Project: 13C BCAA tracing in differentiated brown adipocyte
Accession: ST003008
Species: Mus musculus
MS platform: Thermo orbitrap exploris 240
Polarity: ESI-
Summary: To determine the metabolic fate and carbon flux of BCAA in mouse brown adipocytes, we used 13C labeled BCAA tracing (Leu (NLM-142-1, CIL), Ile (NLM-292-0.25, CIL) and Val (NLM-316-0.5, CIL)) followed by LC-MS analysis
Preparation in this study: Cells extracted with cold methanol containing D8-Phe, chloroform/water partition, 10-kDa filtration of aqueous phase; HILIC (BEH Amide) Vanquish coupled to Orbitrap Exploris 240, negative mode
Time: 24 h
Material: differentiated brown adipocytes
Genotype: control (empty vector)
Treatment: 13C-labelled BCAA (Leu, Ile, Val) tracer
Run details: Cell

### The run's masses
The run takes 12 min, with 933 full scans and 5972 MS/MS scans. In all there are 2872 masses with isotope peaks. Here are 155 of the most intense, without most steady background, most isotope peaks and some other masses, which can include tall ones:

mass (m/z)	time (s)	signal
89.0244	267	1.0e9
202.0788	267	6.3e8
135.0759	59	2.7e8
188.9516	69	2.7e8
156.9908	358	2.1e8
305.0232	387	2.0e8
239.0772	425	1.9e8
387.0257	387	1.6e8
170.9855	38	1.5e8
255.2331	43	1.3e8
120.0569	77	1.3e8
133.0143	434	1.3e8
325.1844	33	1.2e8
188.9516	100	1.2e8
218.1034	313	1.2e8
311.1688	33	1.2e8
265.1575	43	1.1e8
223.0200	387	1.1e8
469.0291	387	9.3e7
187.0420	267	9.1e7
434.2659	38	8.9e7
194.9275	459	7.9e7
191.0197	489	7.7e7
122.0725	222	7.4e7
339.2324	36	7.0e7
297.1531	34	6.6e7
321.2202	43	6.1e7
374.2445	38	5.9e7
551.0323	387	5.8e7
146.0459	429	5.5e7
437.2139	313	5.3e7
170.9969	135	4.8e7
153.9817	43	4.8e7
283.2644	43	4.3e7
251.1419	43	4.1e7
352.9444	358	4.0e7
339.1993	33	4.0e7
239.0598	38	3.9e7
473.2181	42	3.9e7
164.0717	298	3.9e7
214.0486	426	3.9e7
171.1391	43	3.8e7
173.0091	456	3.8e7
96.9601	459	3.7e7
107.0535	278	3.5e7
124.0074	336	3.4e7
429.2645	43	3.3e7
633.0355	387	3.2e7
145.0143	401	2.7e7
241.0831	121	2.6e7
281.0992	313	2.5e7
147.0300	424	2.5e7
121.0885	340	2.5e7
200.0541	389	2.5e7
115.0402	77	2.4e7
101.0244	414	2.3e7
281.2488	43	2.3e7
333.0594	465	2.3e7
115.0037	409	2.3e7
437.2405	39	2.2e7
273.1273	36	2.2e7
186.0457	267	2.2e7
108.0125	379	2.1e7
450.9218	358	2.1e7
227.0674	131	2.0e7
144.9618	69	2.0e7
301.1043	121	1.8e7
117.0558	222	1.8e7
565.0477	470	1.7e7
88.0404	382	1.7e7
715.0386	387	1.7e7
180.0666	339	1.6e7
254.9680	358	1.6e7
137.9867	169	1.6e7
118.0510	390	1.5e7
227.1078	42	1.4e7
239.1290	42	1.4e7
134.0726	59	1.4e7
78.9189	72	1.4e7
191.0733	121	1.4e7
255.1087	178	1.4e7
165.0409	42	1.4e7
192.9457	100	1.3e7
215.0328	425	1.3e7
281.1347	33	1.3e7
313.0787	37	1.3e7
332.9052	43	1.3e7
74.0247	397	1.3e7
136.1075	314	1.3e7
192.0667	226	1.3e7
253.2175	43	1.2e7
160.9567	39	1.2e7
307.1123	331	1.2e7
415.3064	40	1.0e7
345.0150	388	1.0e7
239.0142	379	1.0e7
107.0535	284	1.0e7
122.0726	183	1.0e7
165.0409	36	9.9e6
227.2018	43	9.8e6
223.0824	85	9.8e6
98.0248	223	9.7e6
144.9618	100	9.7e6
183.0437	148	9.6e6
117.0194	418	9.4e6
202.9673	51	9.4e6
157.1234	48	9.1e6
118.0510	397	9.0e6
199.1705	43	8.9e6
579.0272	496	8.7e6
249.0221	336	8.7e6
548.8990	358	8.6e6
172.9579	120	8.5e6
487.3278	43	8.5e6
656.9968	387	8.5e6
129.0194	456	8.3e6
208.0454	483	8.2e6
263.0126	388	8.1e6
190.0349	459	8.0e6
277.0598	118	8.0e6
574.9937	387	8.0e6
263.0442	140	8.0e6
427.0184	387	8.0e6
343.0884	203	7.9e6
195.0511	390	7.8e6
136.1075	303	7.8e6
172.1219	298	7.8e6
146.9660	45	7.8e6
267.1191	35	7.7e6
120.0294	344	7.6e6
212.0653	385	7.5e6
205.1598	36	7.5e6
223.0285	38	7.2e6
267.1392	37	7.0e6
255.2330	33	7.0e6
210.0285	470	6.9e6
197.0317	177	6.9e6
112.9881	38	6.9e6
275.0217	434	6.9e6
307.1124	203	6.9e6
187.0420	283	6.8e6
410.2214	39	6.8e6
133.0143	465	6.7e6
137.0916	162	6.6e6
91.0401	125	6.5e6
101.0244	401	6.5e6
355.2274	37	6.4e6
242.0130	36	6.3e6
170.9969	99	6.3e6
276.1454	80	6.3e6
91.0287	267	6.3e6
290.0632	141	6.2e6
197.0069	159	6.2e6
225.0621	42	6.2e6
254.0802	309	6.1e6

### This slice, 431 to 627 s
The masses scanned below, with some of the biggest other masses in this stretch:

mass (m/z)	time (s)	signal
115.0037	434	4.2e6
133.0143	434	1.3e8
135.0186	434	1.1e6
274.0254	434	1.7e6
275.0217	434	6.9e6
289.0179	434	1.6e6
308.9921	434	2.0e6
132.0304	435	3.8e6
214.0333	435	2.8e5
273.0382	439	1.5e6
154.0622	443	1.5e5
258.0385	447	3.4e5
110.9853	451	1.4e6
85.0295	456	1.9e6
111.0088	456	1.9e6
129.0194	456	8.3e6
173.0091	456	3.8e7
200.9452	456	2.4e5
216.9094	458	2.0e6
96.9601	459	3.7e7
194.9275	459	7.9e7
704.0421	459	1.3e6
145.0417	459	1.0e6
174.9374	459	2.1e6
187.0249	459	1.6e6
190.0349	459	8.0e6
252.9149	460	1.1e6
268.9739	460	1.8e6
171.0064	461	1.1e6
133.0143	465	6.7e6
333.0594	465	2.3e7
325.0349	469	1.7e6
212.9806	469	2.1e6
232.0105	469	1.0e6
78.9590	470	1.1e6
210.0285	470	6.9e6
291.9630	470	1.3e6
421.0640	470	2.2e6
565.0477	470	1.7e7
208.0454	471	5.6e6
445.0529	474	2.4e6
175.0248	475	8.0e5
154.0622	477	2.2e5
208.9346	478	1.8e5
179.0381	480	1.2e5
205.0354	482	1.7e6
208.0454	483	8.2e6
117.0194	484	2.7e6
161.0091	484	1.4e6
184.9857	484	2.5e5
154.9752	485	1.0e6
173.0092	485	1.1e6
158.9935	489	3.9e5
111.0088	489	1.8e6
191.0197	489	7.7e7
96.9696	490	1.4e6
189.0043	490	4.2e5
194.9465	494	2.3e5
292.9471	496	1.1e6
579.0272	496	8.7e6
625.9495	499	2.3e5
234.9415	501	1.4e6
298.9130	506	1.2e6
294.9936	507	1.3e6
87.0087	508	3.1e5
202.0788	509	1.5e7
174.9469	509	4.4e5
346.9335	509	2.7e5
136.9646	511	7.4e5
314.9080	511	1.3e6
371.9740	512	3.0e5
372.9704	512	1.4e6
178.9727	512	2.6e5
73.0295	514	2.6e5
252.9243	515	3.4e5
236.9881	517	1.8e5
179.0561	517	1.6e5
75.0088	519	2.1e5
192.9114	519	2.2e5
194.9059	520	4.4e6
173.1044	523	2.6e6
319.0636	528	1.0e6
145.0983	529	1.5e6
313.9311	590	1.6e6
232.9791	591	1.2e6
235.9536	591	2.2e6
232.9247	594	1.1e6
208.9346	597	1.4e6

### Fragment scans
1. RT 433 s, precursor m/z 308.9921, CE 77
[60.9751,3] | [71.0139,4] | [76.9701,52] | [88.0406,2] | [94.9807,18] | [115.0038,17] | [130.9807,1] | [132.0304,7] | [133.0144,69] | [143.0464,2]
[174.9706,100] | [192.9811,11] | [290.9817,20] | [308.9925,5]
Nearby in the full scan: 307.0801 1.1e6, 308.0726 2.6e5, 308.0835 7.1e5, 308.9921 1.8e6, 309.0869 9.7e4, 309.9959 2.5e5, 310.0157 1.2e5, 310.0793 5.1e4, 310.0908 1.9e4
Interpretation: Formula C9H10O10S ([M-H]-), rings plus double bonds: 5. No structure assigned.
Fragment ions:
- 76.9701: CHO2S-
- 94.9807: CH3O3S-
- 115.0038: C4H3O4-
- 133.0144: C4H5O5-
- 174.9706: C5H3O5S-
- 192.9811: C5H5O6S-
- 290.9817: C9H7O9S-
- 308.9925: precursor

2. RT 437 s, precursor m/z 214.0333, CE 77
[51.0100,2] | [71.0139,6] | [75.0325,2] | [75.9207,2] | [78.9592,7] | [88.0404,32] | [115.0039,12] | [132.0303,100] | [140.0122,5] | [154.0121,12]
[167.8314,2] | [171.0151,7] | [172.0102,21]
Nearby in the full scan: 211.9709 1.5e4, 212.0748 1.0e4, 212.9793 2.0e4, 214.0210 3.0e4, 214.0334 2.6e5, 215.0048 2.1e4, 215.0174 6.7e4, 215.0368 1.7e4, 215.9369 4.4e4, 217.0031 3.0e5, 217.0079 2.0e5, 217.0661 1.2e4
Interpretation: The ion is C6H9NNaO6-. Likely class: Carboxylic acids and derivatives. Another ion of the same compound would help confirm this.
Fragment ions:
- 71.0139: C3H3O2-
- 88.0404: C3H6NO2-
- 115.0039: C4H3O4-
- 132.0303: C4H6NO4-
- 154.0121: C4H5NNaO4-

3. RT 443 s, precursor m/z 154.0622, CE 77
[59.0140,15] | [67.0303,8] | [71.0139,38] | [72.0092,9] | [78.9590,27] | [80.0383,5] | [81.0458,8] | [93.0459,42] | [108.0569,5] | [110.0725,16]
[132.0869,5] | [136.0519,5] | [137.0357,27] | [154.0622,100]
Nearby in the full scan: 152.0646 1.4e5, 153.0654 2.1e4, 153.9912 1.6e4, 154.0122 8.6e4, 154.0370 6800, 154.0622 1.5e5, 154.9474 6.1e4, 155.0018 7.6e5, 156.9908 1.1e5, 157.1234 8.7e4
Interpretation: The ion is C6H8N3O2-.
Fragment ions:
- 59.0140: C2H3O2-
- 67.0303: C3H3N2-
- 71.0139: C3H3O2-
- 72.0092: C2H2NO2-
- 80.0383: C4H4N2-•
- 81.0458: C4H5N2-
- 93.0459: C5H5N2-
- 108.0569: C5H6N3-
- 110.0725: C5H8N3-
- 136.0519: C6H6N3O-
- 137.0357: C6H5N2O2-
- 154.0622: precursor

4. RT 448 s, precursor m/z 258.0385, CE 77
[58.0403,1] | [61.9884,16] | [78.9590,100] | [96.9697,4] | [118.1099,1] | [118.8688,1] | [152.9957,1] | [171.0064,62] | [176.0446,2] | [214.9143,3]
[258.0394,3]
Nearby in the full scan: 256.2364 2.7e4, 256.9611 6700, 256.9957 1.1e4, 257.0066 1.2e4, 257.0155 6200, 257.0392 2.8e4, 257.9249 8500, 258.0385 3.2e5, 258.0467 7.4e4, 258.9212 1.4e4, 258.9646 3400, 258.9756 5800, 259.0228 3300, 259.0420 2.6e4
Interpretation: The ion is C6H13NO8P-.
Fragment ions:
- 78.9590: O3P-
- 171.0064: C3H8O6P-
- 258.0394: precursor

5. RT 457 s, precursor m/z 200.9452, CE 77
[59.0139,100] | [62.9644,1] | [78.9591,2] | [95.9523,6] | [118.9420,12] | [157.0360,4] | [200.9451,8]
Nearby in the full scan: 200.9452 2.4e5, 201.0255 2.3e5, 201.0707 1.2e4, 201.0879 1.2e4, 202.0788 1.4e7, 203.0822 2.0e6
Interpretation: Formula candidates: C3H6O4PS2-, score 0.15. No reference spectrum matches. The spectrum may be mixed.

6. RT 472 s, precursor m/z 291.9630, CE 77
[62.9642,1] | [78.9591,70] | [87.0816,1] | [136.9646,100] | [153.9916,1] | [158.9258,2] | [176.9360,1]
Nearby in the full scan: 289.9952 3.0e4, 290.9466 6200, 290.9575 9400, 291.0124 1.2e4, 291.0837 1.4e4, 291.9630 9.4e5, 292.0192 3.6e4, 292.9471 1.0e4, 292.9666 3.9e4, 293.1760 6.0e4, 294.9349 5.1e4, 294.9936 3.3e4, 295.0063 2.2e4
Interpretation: Formula only (level 4): ion C4H8NO10P2-; adduct uncertain.
Fragment ions:
- 78.9591: O3P-
- 136.9646: C2H2O5P-

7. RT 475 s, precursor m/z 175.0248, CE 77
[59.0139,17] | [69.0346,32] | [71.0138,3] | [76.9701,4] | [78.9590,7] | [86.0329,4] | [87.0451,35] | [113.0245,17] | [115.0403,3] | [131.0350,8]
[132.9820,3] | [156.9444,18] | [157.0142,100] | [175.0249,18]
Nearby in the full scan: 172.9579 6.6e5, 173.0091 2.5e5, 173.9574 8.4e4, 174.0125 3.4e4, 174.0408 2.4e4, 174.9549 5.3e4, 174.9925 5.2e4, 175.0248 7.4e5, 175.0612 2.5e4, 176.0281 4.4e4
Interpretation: [M-H]-, C6H8O6, O=C(O)CC(CC(=O)O)C(=O)O, Tricarballylic acid [level 2]. (Carboxylic acids and derivatives).
Fragment ions:
- 59.0139: C2H3O2- acetate or sugar cross-ring ion
- 69.0346: C4H5O-
- 71.0138: C3H3O2-
- 87.0451: C4H7O2-
- 113.0245: C5H5O3-
- 131.0350: C5H7O4-
- 157.0142: C6H5O5-
- 175.0249: precursor

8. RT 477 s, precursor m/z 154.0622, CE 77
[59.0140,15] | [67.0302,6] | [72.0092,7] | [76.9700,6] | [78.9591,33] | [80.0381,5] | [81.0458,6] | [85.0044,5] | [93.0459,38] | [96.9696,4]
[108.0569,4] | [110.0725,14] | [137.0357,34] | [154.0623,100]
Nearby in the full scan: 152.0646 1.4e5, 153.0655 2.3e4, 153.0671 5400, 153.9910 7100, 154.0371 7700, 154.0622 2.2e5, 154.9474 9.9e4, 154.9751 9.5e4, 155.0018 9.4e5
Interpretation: The ion is C6H8N3O2-. Likely class: Carboxylic acids and derivatives.
Fragment ions:
- 59.0140: C2H3O2-
- 67.0302: C3H3N2-
- 72.0092: C2H2NO2-
- 80.0381: C4H4N2-•
- 81.0458: C4H5N2-
- 85.0044: C2HN2O2-
- 93.0459: C5H5N2-
- 108.0569: C5H6N3-
- 110.0725: C5H8N3-
- 137.0357: C6H5N2O2-
- 154.0623: precursor

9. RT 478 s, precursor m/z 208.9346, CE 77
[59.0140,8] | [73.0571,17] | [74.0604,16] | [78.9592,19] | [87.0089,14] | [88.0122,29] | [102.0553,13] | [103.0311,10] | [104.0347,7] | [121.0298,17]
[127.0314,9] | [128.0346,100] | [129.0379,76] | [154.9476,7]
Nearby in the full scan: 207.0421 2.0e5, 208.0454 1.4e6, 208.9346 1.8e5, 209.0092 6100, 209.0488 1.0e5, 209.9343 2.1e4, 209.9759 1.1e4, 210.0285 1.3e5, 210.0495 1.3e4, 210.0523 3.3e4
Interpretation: No confident formula. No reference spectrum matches.

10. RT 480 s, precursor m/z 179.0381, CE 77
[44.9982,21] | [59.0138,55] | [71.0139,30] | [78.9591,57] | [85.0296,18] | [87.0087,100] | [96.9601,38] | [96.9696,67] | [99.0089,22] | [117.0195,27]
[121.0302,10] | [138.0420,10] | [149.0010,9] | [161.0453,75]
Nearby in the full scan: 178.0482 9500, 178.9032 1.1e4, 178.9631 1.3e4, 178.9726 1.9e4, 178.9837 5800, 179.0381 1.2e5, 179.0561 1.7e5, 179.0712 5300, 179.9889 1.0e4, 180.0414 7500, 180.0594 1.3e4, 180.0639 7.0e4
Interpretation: Low-mass fragments fit 117.0195 C4H5O4-, 87.0087 C3H3O3-, 85.0296 C4H5O2-, 71.0139 C3H3O2-, 59.0138 C2H3O2-. No confident formula. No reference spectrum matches. The spectrum may be mixed.

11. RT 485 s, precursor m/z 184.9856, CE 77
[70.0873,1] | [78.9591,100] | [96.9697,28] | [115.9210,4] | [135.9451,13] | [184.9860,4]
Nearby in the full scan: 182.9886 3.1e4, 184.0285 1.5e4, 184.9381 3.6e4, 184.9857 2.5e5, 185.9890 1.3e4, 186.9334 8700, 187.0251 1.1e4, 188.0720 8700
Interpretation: Ion C3H6O7P-, likely [M-H]- of C3H7O7P; structure open.
Fragment ions:
- 78.9591: O3P-
- 96.9697: H2O4P-
- 184.9860: precursor

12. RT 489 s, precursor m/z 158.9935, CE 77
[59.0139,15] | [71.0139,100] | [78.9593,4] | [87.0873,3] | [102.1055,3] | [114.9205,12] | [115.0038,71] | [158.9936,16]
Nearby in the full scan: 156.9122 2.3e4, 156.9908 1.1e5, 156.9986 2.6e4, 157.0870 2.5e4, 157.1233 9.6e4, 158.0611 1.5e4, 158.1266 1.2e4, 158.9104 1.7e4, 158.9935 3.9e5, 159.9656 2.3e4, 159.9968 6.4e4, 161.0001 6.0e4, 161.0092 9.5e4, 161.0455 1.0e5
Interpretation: The ion is C5H3O6-.
Fragment ions:
- 59.0139: C2H3O2-
- 71.0139: C3H3O2-
- 115.0038: C4H3O4-
- 158.9936: precursor

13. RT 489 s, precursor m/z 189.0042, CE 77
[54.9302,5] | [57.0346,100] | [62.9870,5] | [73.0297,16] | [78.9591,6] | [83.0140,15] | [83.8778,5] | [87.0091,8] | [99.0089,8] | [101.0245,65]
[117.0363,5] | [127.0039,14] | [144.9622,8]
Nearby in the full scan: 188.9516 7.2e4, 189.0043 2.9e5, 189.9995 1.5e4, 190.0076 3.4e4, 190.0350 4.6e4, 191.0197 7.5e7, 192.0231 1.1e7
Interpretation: Ion C6H5O7-, likely [M-H]- of C6H6O7; structure open. Likely class: Carboxylic acids and derivatives.
Fragment ions:
- 57.0346: C3H5O-
- 73.0297: C3H5O2-
- 83.0140: C4H3O2-
- 87.0091: C3H3O3-
- 99.0089: C4H3O3-
- 101.0245: C4H5O3-
- 127.0039: C5H3O4-
Possible structures for C6H6O7 [M-H]- (probability):
- 2-[3-(carboxymethyl)-4-oxodioxetan-3-yl]acetic acid, O=C(O)CC1(CC(=O)O)OOC1=O, p=0.31
- 2-(carboxymethyl)oxirane-2,3-dicarboxylic acid, O=C(O)CC1(C(=O)O)OC1C(=O)O, p=0.08
- 2-[(4S)-4-hydroxy-3,6-dioxodioxan-4-yl]acetic acid, O=C(O)CC1(O)CC(=O)OOC1=O, p=0.06
- 1-hydroxyprop-1-ene-1,2,3-tricarboxylic acid, O=C(O)CC(C(=O)O)=C(O)C(=O)O, p=0.03
- not listed, p=0.52

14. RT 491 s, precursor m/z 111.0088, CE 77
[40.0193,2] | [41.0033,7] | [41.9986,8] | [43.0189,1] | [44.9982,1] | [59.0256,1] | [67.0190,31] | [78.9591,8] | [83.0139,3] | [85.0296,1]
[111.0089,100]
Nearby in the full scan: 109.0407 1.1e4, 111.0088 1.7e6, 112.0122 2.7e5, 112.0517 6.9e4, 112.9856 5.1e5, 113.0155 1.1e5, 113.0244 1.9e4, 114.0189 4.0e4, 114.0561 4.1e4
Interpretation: Ion C5H3O3-, likely [M-H]- of C5H4O3; structure open.
Fragment ions:
- 41.0033: C2HO-
- 67.0190: C4H3O-
- 83.0139: C4H3O2-
- 111.0089: precursor
Possible structures for C5H4O3 [M-H]- (probability):
- 2-Furoic acid, O=C(O)c1ccco1, p=0.13
- 4-hydroxycyclopent-4-ene-1,3-dione, O=C1C=C(O)C(=O)C1, p=0.07
- 3-Furoic acid, O=C(O)c1ccoc1, p=0.07
- 4-hydroxy-5-methylidenefuran-2-one, C=C1OC(=O)C=C1O, p=0.04
- O=c1ccoc(O)c1 (in silico), p=0.04
- not listed, p=0.65

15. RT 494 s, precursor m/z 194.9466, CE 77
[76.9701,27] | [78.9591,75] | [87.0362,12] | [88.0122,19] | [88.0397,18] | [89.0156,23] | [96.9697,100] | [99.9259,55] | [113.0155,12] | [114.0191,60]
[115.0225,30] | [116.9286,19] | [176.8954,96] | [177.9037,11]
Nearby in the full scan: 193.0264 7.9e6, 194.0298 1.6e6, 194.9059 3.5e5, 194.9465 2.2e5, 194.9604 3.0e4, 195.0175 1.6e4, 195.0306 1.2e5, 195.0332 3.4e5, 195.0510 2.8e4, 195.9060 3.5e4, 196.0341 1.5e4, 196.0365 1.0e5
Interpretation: Possibly a dimer of the ion at 96.9697. Mass differences fit H3PO4 to 96.9697. No confident formula. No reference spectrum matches. The spectrum may be mixed.

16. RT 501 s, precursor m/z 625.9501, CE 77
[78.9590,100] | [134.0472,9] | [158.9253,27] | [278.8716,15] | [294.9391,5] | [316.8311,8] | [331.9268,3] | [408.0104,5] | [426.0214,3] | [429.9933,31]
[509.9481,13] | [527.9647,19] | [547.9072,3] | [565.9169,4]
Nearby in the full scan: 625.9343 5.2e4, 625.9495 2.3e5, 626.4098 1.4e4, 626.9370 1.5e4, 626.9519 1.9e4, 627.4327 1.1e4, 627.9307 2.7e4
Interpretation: Likely inorganic or metal-containing ion.

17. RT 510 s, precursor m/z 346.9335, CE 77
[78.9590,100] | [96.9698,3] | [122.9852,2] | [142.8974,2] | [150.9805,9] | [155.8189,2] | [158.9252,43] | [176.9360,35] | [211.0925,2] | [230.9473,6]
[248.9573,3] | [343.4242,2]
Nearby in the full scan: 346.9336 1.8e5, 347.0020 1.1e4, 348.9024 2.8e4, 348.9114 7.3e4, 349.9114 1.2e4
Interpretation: Likely inorganic or metal-containing ion.

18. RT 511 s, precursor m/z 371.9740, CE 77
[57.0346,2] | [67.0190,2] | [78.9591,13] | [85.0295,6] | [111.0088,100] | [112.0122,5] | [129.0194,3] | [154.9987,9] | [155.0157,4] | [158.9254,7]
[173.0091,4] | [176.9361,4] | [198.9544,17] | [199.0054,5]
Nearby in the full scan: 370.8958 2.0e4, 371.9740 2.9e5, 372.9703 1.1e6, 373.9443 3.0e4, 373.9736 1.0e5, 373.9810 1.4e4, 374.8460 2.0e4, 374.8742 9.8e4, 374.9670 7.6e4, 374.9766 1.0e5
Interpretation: Low-mass fragments fit 111.0088 C5H3O3-, 85.0295 C4H5O2-. No confident formula. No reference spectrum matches.

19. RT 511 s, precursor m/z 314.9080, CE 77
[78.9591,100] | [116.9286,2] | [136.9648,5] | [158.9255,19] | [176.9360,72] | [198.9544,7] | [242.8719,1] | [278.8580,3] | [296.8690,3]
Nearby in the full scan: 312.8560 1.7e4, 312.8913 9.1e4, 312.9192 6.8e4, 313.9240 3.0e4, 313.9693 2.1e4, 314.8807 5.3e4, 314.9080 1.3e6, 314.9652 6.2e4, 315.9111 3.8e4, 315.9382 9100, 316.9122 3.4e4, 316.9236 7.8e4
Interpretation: Likely inorganic or metal-containing ion.

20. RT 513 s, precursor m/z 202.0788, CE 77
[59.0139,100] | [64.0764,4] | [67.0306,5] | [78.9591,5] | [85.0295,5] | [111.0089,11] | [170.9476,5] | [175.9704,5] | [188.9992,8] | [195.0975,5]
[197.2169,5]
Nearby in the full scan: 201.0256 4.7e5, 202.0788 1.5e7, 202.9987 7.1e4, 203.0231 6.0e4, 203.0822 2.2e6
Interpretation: No confident formula. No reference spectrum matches.

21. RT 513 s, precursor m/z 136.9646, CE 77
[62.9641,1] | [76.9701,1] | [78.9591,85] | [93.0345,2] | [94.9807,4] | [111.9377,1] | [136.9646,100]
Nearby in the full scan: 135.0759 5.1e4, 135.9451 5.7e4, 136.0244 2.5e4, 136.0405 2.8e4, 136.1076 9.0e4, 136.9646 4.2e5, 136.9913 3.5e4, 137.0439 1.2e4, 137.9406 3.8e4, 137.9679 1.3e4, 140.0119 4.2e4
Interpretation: Tentative composition C2H2O5P-.
Fragment ions:
- 78.9591: O3P-
- 136.9646: precursor
Possible structures for C2H3O5P [M-H]- (probability):
- O=C1COP(=O)(O)O1 (in silico), p=0.11
- not listed, p=0.89

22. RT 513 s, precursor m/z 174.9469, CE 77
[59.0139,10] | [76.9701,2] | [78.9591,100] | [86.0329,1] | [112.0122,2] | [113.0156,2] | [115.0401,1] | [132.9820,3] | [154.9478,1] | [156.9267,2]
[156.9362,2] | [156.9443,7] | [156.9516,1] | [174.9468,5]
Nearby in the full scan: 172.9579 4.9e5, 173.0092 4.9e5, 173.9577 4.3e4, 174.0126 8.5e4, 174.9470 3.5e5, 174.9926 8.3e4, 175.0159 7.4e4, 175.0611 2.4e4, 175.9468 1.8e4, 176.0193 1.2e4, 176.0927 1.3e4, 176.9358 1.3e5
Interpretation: Likely inorganic or metal-containing ion.

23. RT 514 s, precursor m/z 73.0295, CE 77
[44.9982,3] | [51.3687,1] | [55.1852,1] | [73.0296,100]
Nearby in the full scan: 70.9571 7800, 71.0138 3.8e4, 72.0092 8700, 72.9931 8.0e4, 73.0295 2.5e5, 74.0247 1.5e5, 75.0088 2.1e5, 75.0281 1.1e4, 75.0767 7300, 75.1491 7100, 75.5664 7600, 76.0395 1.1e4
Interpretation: The ion is C3H5O2-. A better scan would help confirm this.
Fragment ions:
- 44.9982: CHO2-
- 73.0296: precursor
Possible structures (probability):
- propionate, CCC(=O)O as [M-H]-, p=0.09
- Hydroxyacetone, CC(=O)CO as [M-H]-, p=0.04
- Methyl acetate, COC(C)=O as [M-H]-, p=0.03
- Glycerol, OCC(O)CO as [M-H-H2O]-, p=0.03
- not listed, p=0.81

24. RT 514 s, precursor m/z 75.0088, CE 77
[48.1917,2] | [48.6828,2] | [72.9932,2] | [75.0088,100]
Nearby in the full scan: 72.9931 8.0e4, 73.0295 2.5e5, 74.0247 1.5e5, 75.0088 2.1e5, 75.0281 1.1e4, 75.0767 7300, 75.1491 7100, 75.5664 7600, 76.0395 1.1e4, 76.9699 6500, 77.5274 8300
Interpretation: The ion is C2H3O3-. A better scan would help confirm this.

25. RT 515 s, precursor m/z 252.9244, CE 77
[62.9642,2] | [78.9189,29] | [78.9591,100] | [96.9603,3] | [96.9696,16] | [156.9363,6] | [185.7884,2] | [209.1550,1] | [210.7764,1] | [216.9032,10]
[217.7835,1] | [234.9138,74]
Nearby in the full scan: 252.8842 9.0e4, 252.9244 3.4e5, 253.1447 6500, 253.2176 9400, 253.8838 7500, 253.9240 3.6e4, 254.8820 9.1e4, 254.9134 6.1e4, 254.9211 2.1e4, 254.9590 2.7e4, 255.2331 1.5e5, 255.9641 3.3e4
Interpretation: Likely inorganic or metal-containing ion.

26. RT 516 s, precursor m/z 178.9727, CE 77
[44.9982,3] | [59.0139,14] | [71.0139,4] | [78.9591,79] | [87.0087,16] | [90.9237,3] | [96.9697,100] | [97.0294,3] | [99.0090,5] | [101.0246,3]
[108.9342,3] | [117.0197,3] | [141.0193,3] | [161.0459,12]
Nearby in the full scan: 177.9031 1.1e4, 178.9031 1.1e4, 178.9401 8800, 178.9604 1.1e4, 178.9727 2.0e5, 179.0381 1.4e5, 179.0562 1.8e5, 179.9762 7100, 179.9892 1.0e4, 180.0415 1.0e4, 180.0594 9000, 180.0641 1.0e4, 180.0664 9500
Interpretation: Reads as salt cluster ion (C2H5O6PNa-). The spectrum may be mixed.

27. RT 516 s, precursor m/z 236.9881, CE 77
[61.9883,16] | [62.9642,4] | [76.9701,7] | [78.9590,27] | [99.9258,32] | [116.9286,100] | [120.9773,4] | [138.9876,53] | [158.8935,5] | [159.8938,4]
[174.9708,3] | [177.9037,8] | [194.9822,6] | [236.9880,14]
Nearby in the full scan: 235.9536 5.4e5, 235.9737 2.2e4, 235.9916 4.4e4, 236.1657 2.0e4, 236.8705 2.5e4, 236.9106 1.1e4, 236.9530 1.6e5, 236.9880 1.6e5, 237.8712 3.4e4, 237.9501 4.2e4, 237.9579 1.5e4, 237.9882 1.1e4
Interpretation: Likely inorganic or metal-containing ion. The spectrum may be mixed.

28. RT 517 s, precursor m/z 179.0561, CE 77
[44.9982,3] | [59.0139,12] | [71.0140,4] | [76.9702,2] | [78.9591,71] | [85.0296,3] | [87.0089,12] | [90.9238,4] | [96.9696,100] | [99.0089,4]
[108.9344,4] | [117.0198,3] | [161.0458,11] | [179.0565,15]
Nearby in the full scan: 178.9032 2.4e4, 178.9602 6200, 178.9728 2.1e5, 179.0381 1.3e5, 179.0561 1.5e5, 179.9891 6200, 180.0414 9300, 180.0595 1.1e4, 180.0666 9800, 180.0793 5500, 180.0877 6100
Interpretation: The ion is C6H11O6-. Much of the strong signal is not assigned to this ion. The spectrum may be mixed.

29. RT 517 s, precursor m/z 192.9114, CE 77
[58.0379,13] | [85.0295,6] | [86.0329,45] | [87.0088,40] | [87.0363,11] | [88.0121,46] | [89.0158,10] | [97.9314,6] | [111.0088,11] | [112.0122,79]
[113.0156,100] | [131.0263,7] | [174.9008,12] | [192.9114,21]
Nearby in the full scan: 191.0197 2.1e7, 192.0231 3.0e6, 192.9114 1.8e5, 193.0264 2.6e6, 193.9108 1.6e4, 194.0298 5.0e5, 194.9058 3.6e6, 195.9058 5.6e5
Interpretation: Likely inorganic or metal-containing ion. A better scan would help confirm this. The spectrum may be mixed.

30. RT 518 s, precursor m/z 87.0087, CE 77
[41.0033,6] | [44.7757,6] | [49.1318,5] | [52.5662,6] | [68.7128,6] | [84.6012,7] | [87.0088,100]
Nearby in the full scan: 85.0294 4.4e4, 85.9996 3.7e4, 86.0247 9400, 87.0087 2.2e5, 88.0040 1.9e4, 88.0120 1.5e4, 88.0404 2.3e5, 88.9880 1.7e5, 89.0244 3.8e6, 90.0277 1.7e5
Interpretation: The ion is C3H3O3-. A better scan would help confirm this.

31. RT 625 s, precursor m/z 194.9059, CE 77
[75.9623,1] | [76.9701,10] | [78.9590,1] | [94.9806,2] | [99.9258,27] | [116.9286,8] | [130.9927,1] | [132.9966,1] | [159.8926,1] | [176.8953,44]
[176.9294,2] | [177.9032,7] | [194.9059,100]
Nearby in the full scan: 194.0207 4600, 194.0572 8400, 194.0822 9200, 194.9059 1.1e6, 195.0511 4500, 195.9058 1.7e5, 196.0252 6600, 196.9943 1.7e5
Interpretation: Likely inorganic or metal-containing ion.

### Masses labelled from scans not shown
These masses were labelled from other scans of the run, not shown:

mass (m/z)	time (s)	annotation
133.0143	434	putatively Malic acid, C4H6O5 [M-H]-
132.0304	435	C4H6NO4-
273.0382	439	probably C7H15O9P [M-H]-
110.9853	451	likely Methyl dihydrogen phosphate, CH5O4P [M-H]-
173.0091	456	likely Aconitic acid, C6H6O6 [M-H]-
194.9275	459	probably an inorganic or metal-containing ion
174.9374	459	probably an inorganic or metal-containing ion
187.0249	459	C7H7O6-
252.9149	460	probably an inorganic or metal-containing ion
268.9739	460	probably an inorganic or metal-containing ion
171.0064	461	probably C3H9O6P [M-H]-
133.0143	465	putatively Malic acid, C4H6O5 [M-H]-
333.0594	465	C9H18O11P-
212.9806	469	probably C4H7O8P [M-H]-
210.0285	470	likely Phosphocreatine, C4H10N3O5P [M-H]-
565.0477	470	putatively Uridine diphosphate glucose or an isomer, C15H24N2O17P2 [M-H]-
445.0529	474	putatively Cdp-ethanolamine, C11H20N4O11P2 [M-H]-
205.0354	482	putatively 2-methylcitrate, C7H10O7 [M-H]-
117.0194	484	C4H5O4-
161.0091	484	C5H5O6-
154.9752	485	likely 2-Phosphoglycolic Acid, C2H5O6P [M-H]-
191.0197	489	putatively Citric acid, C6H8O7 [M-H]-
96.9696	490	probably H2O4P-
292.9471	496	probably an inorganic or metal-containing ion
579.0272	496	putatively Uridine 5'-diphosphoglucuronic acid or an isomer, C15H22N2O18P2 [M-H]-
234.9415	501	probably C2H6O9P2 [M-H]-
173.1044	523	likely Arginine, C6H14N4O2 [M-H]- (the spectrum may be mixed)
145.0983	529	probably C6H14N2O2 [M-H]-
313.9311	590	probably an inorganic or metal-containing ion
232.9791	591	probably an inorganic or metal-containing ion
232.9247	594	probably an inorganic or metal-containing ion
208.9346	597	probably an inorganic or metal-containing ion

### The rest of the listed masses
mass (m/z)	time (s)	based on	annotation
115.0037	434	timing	probably [M-H-H2O]- of the molecule that gives 133.0143 (putatively Malic acid)
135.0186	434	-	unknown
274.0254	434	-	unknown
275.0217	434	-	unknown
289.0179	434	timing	probably [2M+Na-2H]- of the molecule that gives 133.0143 (putatively Malic acid)
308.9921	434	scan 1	probably C9H10O10S [M-H]-
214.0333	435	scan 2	probably C6H9NNaO6-
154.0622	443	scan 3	C6H8N3O2-
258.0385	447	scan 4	C6H13NO8P-
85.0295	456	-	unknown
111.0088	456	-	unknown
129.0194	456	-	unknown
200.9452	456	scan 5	unknown
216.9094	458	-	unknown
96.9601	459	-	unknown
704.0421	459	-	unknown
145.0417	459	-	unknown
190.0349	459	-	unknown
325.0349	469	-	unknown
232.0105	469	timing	probably [M+Na-2H]- of the molecule that gives 210.0285 (likely Phosphocreatine)
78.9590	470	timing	probably an in-source fragment of the molecule that gives 291.9630 (C4H8NO10P2-)
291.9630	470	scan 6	C4H8NO10P2-
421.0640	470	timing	probably [2M-H]- of the molecule that gives 210.0285 (likely Phosphocreatine)
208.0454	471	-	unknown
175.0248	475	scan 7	putatively Tricarballylic acid, C6H8O6 [M-H]-
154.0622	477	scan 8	C6H8N3O2-
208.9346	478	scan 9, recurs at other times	unknown (perhaps background, or a peak's tail)
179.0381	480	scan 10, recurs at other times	unknown (perhaps background, or a peak's tail)
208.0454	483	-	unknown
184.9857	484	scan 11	probably C3H7O7P [M-H]-
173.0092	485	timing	probably [M-H-H2O]- of the molecule that gives 191.0197 (putatively Citric acid)
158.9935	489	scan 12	C5H3O6-
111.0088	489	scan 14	probably C5H4O3 [M-H]-
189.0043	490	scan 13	probably C6H6O7 [M-H]-
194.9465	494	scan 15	unknown
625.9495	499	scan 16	probably an inorganic or metal-containing ion
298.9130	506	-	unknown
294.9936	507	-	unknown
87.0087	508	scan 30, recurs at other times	probably C3H3O3- (perhaps background, or a peak's tail)
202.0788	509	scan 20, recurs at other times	unknown (perhaps background, or a peak's tail)
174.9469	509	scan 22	probably an inorganic or metal-containing ion
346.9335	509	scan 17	probably an inorganic or metal-containing ion
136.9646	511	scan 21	tentatively C2H2O5P-
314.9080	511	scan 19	probably an inorganic or metal-containing ion
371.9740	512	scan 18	unknown
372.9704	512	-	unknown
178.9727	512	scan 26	probably a salt cluster ion
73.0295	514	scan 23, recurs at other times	probably C3H5O2- (perhaps background, or a peak's tail)
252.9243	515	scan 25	probably an inorganic or metal-containing ion
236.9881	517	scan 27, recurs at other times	probably an inorganic or metal-containing ion (perhaps background, or a peak's tail)
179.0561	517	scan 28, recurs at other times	probably C6H11O6- (the spectrum may be mixed) (perhaps background, or a peak's tail)
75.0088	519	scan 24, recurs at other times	probably C2H3O3- (perhaps background, or a peak's tail)
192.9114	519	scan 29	probably an inorganic or metal-containing ion
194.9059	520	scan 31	probably an inorganic or metal-containing ion
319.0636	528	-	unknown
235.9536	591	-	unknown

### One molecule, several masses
- At 434 s, 3 masses probably come from one molecule, putatively Malic acid (C4H6O5): 133.0143 [M-H]-, 115.0037 [M-H-H2O]- and 289.0179 [2M+Na-2H]-.
- At 470 s, 3 masses probably come from one molecule, likely Phosphocreatine (C4H10N3O5P): 210.0285 [M-H]-, 232.0105 [M+Na-2H]- and 421.0640 [2M-H]-.
- At 489 s, 2 masses probably come from one molecule, putatively Citric acid (C6H8O7): 191.0197 [M-H]- and 173.0092 [M-H-H2O]-.